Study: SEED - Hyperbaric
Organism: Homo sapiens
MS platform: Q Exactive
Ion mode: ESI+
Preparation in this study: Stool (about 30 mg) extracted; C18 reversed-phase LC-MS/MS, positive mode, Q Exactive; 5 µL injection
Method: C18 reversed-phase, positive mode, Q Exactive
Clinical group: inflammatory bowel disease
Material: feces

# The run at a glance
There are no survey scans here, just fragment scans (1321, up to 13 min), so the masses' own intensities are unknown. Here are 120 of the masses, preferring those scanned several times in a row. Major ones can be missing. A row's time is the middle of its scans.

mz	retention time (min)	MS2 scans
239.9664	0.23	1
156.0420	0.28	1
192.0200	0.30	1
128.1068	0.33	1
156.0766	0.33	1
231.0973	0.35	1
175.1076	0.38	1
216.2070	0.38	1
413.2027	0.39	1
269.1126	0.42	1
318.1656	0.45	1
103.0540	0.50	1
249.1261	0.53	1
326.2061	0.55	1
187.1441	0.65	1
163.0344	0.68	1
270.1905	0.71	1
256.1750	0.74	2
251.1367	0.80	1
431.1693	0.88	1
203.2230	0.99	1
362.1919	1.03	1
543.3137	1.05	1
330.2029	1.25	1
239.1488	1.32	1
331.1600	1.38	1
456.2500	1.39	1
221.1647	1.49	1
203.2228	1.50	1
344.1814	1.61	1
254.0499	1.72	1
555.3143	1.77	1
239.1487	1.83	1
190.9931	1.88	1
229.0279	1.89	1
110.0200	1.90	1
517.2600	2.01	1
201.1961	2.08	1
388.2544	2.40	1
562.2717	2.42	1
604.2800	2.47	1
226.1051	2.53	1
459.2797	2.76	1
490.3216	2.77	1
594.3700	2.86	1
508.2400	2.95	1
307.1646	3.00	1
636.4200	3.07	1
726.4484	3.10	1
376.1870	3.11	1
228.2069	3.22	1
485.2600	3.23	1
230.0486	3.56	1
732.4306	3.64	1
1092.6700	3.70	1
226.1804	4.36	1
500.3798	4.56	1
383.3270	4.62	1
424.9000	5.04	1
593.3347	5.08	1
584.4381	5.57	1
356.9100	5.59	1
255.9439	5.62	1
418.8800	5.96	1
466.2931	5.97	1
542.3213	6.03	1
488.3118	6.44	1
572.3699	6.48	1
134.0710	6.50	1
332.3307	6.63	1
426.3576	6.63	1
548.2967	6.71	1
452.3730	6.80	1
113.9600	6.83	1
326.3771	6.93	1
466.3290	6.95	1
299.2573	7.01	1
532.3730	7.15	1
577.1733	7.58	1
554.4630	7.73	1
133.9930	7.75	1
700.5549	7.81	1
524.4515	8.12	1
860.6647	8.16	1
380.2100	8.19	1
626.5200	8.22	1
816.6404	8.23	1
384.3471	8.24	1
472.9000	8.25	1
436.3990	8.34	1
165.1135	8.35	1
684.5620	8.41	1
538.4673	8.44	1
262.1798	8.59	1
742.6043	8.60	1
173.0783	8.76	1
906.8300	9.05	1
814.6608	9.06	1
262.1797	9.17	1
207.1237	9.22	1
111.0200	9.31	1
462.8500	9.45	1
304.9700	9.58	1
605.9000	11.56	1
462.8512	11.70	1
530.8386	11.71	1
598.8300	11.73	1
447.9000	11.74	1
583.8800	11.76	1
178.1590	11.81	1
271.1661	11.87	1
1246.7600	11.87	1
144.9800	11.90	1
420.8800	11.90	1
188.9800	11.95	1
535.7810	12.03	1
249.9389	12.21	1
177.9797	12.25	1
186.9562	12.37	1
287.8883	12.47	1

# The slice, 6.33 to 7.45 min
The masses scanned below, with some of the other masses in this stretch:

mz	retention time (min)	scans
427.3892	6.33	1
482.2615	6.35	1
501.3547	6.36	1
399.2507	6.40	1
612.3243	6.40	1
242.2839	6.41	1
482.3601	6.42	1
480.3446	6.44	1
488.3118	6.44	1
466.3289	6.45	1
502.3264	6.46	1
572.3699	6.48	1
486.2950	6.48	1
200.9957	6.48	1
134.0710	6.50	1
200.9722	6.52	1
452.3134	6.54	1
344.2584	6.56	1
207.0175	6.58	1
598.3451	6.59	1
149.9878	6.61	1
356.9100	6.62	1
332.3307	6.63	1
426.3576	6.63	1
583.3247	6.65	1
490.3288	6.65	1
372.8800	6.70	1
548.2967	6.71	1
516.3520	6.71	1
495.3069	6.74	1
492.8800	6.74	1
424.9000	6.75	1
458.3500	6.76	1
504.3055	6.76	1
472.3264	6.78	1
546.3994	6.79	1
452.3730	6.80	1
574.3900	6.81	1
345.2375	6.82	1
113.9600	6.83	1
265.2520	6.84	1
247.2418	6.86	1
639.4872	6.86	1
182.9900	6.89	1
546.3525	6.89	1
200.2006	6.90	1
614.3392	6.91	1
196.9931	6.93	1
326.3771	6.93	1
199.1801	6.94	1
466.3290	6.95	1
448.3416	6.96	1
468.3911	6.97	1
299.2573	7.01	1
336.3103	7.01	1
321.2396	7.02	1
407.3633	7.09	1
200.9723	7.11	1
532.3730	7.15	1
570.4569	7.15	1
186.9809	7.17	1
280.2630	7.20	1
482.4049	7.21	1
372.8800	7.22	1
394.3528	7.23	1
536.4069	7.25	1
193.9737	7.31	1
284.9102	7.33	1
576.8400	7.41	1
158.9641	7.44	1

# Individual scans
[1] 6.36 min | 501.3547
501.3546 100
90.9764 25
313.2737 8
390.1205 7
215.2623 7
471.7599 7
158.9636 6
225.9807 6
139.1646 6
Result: The ion is C29H50NaO5+. This ion alone may not settle the call.

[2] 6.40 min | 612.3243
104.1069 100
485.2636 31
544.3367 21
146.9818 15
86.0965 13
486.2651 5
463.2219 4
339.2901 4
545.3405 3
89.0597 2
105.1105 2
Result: By mass alone: 104.1069 C5H14NO+, 86.0965 C5H12N+. Possible markers: 104.1069 (choline).

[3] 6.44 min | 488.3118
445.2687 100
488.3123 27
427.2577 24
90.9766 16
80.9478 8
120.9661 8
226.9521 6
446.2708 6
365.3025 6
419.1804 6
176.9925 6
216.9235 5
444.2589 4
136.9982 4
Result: Likely formula C23H48NO6P ([M+Na]+, ion C23H48NNaO6P+). Class: Glycerophospholipids.
Peaks:
488.3123: C23H48NNaO6P+ (precursor)
445.2687: C21H43NaO6P+
427.2577: C21H41NaO5P+
365.3025: C21H42NaO3+
176.9925: C3H7NaO5P+

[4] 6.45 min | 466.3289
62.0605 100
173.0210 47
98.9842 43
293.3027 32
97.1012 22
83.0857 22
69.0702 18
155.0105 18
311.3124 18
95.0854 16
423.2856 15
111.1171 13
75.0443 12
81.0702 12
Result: Comes out with scan 3, and the two masses fit one molecule, C23H48NO6P, as [M+Na]+ there and [M+H]+ here. The ion is then C23H49NO6P+.
Peaks:
423.2856: C21H44O6P+
173.0210: C3H10O6P+
155.0105: C3H8O5P+
111.1171: C8H15+
98.9842: H4O4P+
97.1012: C7H13+
95.0854: C7H11+
83.0857: C6H11+
81.0702: C6H9+
75.0443: C3H7O2+
69.0702: C5H9+
62.0605: C2H8NO+

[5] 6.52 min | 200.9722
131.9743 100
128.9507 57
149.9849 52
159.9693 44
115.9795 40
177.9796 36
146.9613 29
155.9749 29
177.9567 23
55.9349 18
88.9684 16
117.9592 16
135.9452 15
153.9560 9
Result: Reads as iron adduct ion (FeC5H7NO4+).

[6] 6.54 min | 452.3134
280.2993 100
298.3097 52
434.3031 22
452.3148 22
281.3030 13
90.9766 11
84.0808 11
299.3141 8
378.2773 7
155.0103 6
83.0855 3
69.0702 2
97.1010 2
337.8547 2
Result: A weak lead: LPE O-17:1, C22H46NO6P, [M+H]+.
Peaks:
452.3148: C22H47NO6P+ (precursor)
434.3031: C22H45NO5P+
378.2773: C19H41NO4P+
298.3097: C19H40NO+
280.2993: C19H38N+
155.0103: C3H8O5P+
84.0808: C5H10N+

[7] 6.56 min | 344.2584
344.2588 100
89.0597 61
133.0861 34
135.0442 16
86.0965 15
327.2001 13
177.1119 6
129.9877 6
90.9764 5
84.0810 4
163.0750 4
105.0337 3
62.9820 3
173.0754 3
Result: The ion is C22H34NO2+. This scan alone may not settle the call.
Peaks:
344.2588: C22H34NO2+ (precursor)
163.0750: C10H11O2+
135.0442: C8H7O2+
105.0337: C7H5O+
86.0965: C5H12N+
84.0810: C5H10N+

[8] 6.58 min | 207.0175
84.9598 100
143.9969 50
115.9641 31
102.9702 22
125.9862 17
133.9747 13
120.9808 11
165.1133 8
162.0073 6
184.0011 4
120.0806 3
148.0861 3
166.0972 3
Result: Likely inorganic or metal-containing ion.

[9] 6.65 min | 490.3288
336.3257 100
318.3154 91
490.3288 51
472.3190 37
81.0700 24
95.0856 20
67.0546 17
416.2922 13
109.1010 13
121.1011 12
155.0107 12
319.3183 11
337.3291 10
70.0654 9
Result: A weak lead: LPE O-20:3, C25H48NO6P, [M+H]+.
Peaks:
490.3288: C25H49NO6P+ (precursor)
472.3190: C25H47NO5P+
416.2922: C22H43NO4P+
336.3257: C22H42NO+
318.3154: C22H40N+
155.0107: C3H8O5P+
121.1011: C9H13+
109.1010: C8H13+
95.0856: C7H11+
81.0700: C6H9+
70.0654: C4H8N+
67.0546: C5H7+

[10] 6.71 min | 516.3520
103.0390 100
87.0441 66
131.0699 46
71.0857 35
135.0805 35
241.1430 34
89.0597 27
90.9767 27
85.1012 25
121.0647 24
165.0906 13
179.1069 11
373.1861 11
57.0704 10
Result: Tentatively CCCCCCCCCc1ccc(OCCOCCOCCOCCOCCOCC(=O)O)cc1 or a related isomer (C27H46O8, [M+NH4]+).
Peaks:
373.1861: C18H29O8+
241.1430: C13H21O4+
179.1069: C11H15O2+
165.0906: C10H13O2+
135.0805: C9H11O+
131.0699: C6H11O3+
121.0647: C8H9O+
103.0390: C4H7O3+
87.0441: C4H7O2+
85.1012: C6H13+
71.0857: C5H11+
57.0704: C4H9+
Chance of each structure for C27H46O8 [M+NH4]+:
CCCCCCCCCc1ccc(OCCOCCOCCOCCOCCOCC(=O)O)cc1 34%
CCCCCCC(C)(C)c1ccc(OCCOCCOCCOCCOCCOCC(=O)O)cc1 (in silico) 3%
none of these 63%

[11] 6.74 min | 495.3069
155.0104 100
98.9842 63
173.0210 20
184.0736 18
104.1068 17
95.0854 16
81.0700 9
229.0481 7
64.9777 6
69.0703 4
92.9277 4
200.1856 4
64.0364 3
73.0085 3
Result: Likely formula C24H47O8P ([M+H]+, ion C24H48O8P+).
Peaks:
229.0481: C6H14O7P+
173.0210: C3H10O6P+
155.0104: C3H8O5P+
98.9842: H4O4P+
95.0854: C7H11+
81.0700: C6H9+

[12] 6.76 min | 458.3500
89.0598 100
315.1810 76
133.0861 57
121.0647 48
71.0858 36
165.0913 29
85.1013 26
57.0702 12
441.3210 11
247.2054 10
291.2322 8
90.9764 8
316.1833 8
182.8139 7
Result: By mass alone: 165.0913 C10H13O2+, 133.0861 C6H13O3+, 121.0647 C8H9O+, 89.0598 C4H9O2+, 85.1013 C6H13+, 71.0858 C5H11+, 57.0702 C4H9+. Possible markers: 133.0861 (polyethylene glycol unit), 89.0598 (polyethylene glycol unit).

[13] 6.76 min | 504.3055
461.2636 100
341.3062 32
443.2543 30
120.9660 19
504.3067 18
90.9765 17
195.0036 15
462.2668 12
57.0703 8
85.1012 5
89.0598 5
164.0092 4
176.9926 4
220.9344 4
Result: Level 3: C23H48NO7P | [M+Na]+ | LPE 18:0 or isomer.
Peaks:
504.3067: C23H48NNaO7P+ (precursor)
461.2636: C21H43NaO7P+
443.2543: C21H41NaO6P+
341.3062: C21H41O3+
195.0036: C3H9NaO6P+
176.9926: C3H7NaO5P+
164.0092: C2H8NNaO4P+

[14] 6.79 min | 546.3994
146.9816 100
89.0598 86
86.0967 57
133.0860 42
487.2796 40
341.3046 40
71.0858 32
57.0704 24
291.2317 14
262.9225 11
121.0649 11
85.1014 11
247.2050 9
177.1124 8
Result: Tentative composition C29H56NO8+. This scan alone may not settle the call.
Peaks:
341.3046: C21H41O3+
291.2317: C19H31O2+
247.2050: C17H27O+
121.0649: C8H9O+
85.1014: C6H13+
71.0858: C5H11+
57.0704: C4H9+

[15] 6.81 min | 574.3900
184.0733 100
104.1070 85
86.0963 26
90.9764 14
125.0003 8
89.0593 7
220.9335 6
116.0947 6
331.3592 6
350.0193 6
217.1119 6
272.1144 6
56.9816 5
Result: By mass alone: 104.1070 C5H14NO+, 89.0593 C4H9O2+, 86.0963 C5H12N+. Possible markers: 104.1070 (choline).

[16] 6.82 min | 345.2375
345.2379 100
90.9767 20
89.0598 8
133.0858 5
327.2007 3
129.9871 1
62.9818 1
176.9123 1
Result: By mass alone: 133.0858 C6H13O3+, 89.0598 C4H9O2+. Possible markers: 133.0858 (polyethylene glycol unit), 89.0598 (polyethylene glycol unit).

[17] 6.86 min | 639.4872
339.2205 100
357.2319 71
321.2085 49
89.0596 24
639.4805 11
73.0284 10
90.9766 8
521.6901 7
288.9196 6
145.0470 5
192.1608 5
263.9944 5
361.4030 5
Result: By mass alone: 89.0596 C4H9O2+, 73.0284 C3H5O2+. Possible markers: 89.0596 (polyethylene glycol unit). Tentative formulas, best first: C43H63N2O2+ 0.21.

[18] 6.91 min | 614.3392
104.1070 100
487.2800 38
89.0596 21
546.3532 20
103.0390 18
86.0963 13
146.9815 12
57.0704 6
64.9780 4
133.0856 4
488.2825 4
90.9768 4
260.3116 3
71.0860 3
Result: By mass alone: 104.1070 C5H14NO+, 103.0390 C4H7O3+, 89.0596 C4H9O2+, 86.0963 C5H12N+, 57.0704 C4H9+. Possible markers: 104.1070 (choline), 89.0596 (polyethylene glycol unit).

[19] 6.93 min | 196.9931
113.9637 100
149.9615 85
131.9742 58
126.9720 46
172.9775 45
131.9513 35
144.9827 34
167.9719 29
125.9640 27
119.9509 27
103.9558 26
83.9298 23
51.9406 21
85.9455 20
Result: Likely inorganic or metal-containing ion.

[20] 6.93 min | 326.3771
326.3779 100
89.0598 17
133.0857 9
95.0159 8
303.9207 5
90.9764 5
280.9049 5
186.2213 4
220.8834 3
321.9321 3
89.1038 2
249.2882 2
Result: By mass alone: 89.0598 C4H9O2+. Possible markers: 89.0598 (polyethylene glycol unit).

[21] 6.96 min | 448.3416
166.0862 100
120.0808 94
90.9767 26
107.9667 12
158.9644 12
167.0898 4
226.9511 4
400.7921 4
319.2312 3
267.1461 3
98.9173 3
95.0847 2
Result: Tentative composition C27H46NO4+. This ion alone may not settle the call.
Peaks:
166.0862: C9H12NO2+
120.0808: C8H10N+

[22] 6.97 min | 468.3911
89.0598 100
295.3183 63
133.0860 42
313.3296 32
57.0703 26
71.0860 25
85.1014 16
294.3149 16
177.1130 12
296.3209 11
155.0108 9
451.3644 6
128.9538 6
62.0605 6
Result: Tentative composition C24H54NO7+. This scan alone may not settle the call.
Peaks:
451.3644: C24H51O7+
85.1014: C6H13+
71.0860: C5H11+
57.0703: C4H9+
Chance of each structure for C24H50O7 [M+NH4]+:
Hexaethylene glycol monododecyl ether, CCCCCCCCCCCCOCCOCCOCCOCCOCCOCCO 6%
CCCCCCCCCCC(C)OCCOCCOCCOCCOCCOCCO (in silico) 4%
none of these 90%

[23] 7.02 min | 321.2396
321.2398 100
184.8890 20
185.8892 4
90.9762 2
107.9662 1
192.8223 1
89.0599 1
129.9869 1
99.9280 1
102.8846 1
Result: The ion is C18H34NaO3+. This ion alone may not settle the call.

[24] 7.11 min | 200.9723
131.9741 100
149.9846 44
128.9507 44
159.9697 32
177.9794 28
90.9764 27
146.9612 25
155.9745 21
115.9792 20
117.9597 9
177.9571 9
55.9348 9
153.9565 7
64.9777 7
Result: Likely inorganic or metal-containing ion.

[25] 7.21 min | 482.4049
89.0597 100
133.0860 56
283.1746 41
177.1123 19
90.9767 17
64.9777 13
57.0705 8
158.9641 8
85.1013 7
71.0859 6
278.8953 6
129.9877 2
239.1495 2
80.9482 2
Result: Likely formula C25H52O7 ([M+NH4]+, ion C25H56NO7+). Class: Organooxygen compounds.
Peaks:
283.1746: C12H27O7+
85.1013: C6H13+
71.0859: C5H11+
57.0705: C4H9+
Chance of each structure for C25H52O7 [M+NH4]+:
CCCCCCCCCCCCCOCCOCCOCCOCCOCCOCCO 27%
CCCCCCCCCCCC(C)OCCOCCOCCOCCOCCOCCO (in silico) 8%
none of these 65%

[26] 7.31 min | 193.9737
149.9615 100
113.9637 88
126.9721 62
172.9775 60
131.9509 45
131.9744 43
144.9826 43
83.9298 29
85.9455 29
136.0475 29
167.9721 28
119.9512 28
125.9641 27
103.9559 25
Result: Likely inorganic or metal-containing ion.

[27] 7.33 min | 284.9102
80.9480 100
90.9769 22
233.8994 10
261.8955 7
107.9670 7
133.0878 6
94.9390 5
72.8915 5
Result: Likely inorganic or metal-containing ion.

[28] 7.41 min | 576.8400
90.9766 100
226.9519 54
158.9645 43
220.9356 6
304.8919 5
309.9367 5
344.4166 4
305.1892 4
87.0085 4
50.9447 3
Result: Likely inorganic or metal-containing ion.

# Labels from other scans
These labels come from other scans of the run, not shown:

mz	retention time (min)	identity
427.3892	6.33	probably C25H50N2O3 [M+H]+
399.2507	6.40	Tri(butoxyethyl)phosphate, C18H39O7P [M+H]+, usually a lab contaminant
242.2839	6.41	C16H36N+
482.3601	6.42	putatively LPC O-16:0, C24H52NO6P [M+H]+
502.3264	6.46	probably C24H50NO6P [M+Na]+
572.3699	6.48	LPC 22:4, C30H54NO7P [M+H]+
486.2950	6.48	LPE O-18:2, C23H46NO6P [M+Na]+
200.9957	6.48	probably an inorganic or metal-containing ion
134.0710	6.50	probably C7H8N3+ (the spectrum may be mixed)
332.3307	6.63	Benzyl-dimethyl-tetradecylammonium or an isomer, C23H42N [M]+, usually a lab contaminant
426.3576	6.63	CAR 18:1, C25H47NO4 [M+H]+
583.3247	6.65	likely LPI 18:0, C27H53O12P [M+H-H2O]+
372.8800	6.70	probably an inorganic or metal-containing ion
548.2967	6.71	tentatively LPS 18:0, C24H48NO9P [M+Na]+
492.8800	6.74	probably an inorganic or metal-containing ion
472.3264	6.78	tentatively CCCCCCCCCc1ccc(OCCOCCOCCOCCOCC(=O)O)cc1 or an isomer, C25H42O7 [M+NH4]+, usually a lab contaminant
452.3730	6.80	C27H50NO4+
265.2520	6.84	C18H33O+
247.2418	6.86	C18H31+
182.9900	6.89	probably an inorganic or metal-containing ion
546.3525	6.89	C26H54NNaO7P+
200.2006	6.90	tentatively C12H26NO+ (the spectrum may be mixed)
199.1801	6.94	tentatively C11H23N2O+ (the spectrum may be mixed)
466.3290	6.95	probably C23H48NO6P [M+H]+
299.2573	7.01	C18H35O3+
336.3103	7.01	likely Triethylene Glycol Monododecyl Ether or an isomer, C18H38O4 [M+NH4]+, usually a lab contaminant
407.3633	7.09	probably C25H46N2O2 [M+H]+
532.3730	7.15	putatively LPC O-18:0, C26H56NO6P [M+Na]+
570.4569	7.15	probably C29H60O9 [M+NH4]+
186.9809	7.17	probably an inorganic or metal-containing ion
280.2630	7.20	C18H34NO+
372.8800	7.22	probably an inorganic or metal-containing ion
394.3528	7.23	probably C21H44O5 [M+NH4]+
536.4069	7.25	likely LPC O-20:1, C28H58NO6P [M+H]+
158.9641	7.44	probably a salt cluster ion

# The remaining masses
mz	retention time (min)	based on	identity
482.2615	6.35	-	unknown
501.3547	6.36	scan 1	probably C29H50NaO5+
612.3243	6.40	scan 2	unknown
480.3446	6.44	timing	probably [M+H]+ of the molecule that gives 502.3264 (C24H50NO6P)
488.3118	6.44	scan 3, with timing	probably [M+Na]+ of the molecule that gives 466.3289 (C23H48NO6P)
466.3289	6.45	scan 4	probably C23H48NO6P [M+H]+
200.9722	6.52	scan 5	probably an iron adduct ion
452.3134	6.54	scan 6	tentatively LPE O-17:1, C22H46NO6P [M+H]+
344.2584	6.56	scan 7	probably C22H34NO2+
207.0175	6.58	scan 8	probably an inorganic or metal-containing ion
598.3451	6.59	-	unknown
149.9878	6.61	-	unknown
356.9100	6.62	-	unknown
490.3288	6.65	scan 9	tentatively LPE O-20:3, C25H48NO6P [M+H]+
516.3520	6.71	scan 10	tentatively CCCCCCCCCc1ccc(OCCOCCOCCOCCOCCOCC(=O)O)cc1 or an isomer, C27H46O8 [M+NH4]+, usually a lab contaminant
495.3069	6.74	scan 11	probably C24H47O8P [M+H]+
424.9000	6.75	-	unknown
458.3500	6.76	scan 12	unknown
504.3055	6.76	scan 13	tentatively LPE 18:0 or an isomer, C23H48NO7P [M+Na]+
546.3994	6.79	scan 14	tentatively C29H56NO8+
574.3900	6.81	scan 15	unknown
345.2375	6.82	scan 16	unknown
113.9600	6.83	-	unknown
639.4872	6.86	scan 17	unknown
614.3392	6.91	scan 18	unknown
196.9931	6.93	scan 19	probably an inorganic or metal-containing ion
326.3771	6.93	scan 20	unknown
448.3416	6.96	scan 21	tentatively C27H46NO4+
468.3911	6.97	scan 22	tentatively C24H54NO7+
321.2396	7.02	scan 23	probably C18H34NaO3+
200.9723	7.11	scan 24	probably an inorganic or metal-containing ion
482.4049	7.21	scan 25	probably C25H52O7 [M+NH4]+
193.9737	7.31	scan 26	probably an inorganic or metal-containing ion
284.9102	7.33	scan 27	probably an inorganic or metal-containing ion
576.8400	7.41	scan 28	probably an inorganic or metal-containing ion

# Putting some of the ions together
- At 6.45 min, 2 masses probably come from one molecule, C23H48NO6P: 466.3289 [M+H]+ and 488.3118 [M+Na]+.
- At 6.46 min, 2 masses probably come from one molecule, C24H50NO6P: 502.3264 [M+Na]+ and 480.3446 [M+H]+.